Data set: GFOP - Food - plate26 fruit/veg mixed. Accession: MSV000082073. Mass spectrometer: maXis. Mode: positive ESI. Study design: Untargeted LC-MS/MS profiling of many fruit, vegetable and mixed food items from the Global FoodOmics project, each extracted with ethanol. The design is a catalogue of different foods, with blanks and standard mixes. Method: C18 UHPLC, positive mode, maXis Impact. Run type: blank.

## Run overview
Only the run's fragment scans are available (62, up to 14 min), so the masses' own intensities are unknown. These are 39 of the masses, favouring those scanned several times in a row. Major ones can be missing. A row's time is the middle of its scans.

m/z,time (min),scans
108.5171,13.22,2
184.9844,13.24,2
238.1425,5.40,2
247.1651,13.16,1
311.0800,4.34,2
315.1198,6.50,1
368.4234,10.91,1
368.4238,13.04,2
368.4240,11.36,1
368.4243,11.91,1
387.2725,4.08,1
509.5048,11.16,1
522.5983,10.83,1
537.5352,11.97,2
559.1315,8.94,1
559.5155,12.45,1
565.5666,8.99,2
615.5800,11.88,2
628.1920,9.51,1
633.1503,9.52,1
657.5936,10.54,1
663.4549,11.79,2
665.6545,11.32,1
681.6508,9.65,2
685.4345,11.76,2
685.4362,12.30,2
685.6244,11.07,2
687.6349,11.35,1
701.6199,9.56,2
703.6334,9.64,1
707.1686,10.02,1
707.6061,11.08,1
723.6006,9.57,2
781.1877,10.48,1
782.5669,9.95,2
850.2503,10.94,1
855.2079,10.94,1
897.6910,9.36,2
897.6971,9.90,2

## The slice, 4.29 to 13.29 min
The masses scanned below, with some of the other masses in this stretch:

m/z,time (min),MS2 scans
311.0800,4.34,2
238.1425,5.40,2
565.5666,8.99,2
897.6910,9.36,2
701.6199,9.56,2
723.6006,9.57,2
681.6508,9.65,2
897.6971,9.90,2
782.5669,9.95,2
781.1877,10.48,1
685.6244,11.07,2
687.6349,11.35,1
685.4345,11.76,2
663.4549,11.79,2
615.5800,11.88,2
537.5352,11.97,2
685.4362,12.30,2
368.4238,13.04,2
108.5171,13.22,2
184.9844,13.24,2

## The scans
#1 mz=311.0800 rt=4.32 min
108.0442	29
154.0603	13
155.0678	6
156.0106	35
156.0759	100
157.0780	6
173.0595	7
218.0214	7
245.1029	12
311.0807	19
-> Likely Sulfadimethoxine, COc1cc(NS(=O)(=O)c2ccc(N)cc2)nc(OC)n1 (C12H14N4O4S, [M+H]+). Class: Benzene and substituted derivatives.
Peaks:
311.0807 precursor
245.1029 C12H13N4O2+
156.0759 C6H10N3O2+ (*Nc1cc(OC)nc(OC)n1)
156.0106 C6H6NO2S+ (*S(=O)(=O)c1ccc(N)cc1)
154.0603 C6H8N3O2+ (*Nc1cc(OC)nc(OC)n1)
108.0442 C6H6NO+
Candidates for C12H14N4O4S [M+H]+, with the chance of each:
0.78 Sulfadimethoxine, COc1cc(NS(=O)(=O)c2ccc(N)cc2)nc(OC)n1
0.09 sulphamoprine, COc1cc(OC)nc(NS(=O)(=O)c2ccc(N)cc2)n1
0.05 Sulfadoxine, COc1ncnc(NS(=O)(=O)c2ccc(N)cc2)c1OC
0.08 not listed

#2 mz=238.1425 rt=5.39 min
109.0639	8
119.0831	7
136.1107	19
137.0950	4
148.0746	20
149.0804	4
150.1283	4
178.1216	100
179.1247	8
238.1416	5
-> Likely formula C13H19NO3 ([M+H]+, ion C13H20NO3+).
Peaks:
238.1416 precursor
178.1216 C11H16NO+
148.0746 C9H10NO+
136.1107 C9H14N+
109.0639 C7H9O+

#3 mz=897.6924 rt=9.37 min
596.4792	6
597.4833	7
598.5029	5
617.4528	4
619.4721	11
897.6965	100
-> Tentative composition C57H94NaO6+.

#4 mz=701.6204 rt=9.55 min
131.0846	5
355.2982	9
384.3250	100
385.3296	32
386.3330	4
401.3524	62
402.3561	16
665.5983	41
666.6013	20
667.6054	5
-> Tentative composition C44H81N2O4+.
Peaks:
665.5983 C44H77N2O2+
401.3524 C26H45N2O+
384.3250 C26H42NO+
131.0846 C10H11+
Candidates for C44H80N2O4 [M+H]+, with the chance of each:
0.28 CCCCCCC(O)CCCCCCCCCCC(=O)NCc1cccc(CNC(=O)CCCCCCCCCCC(O)CCCCCC)c1
0.17 CCCCCCC(O)CCCCCCCCCCC(=O)NCc1ccc(CNC(=O)CCCCCCCCCCC(O)CCCCCC)cc1
0.03 CCCCCCCC(O)CCCCCCCCCC(=O)NCc1cccc(CNC(=O)CCCCCCCCCC(O)CCCCCCC)c1
0.52 not listed

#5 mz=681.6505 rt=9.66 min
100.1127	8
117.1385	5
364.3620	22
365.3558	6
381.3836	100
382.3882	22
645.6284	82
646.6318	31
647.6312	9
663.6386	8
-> Tentatively CCCCCCC(O)CCCCCCCCCCC(=O)NCCCCCCNC(=O)CCCCCCCCCCC(O)CCCCCC or a related isomer (C42H84N2O4, [M+H]+). Class: Fatty Acyls.
Peaks:
663.6386 C42H83N2O3+
645.6284 C42H81N2O2+
381.3836 C24H49N2O+
117.1385 C6H17N2+
100.1127 C6H14N+

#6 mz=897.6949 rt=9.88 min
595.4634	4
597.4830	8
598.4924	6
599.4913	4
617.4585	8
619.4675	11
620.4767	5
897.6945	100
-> Tentative composition C57H94NaO6+.
Peaks:
897.6945 precursor
595.4634 C37H64NaO4+

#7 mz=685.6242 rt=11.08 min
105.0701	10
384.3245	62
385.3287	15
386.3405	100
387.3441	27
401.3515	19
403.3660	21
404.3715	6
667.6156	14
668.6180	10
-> Tentative composition C44H81N2O3+.
Peaks:
667.6156 C44H79N2O2+
403.3660 C26H47N2O+
401.3515 C26H45N2O+
386.3405 C26H44NO+
384.3245 C26H42NO+
105.0701 C8H9+
Candidates for C44H80N2O3 [M+H]+, with the chance of each:
0.26 CCCCCCCCCCCCCCCCCC(=O)NCc1cccc(CNC(=O)CCCCCCCCCCC(O)CCCCCC)c1
0.74 not listed

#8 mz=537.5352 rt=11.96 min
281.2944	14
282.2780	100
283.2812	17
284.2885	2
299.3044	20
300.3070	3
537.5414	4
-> Tentatively N-[2-(hexadecanoylamino)ethyl]hexadecanamide, CCCCCCCCCCCCCCCC(=O)NCCNC(=O)CCCCCCCCCCCCCCC or a related isomer (C34H68N2O2, [M+H]+).
Peaks:
299.3044 C18H39N2O+
282.2780 C18H36NO+
281.2944 C18H37N2+

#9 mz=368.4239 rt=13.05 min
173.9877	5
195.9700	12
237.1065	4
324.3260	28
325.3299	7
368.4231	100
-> Tentative composition C25H54N+.

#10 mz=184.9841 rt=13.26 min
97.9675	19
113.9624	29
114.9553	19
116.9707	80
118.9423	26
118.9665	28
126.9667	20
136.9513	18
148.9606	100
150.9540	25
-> Reads as inorganic or metal-containing ion.

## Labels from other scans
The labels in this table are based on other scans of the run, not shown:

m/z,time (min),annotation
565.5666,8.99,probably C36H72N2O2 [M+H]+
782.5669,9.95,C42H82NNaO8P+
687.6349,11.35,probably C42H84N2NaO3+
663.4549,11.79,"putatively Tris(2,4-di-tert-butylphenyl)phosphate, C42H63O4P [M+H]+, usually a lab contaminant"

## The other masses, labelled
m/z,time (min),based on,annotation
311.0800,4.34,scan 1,"likely Sulfadimethoxine, C12H14N4O4S [M+H]+, often an added standard"
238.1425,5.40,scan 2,probably C13H19NO3 [M+H]+
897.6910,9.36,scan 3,tentatively C57H94NaO6+
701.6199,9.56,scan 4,tentatively C44H81N2O4+
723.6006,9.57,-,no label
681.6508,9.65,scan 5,"tentatively CCCCCCC(O)CCCCCCCCCCC(=O)NCCCCCCNC(=O)CCCCCCCCCCC(O)CCCCCC or an isomer, C42H84N2O4 [M+H]+, usually a lab contaminant"
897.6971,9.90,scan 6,tentatively C57H94NaO6+
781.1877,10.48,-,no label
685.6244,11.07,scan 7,tentatively C44H81N2O3+
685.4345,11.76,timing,"probably [M+Na]+ of the molecule that gives 663.4549 (putatively Tris(2,4-di-tert-butylphenyl)phosphate), usually a lab contaminant"
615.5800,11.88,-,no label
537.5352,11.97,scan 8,"tentatively N-[2-(hexadecanoylamino)ethyl]hexadecanamide or an isomer, C34H68N2O2 [M+H]+, usually a lab contaminant"
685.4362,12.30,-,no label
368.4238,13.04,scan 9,tentatively C25H54N+
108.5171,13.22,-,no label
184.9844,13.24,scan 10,probably an inorganic or metal-containing ion

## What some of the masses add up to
- At 11.79 min, 2 masses probably come from one molecule, putatively Tris(2,4-di-tert-butylphenyl)phosphate (C42H63O4P), usually a lab contaminant: 663.4549 [M+H]+ and 685.4345 [M+Na]+.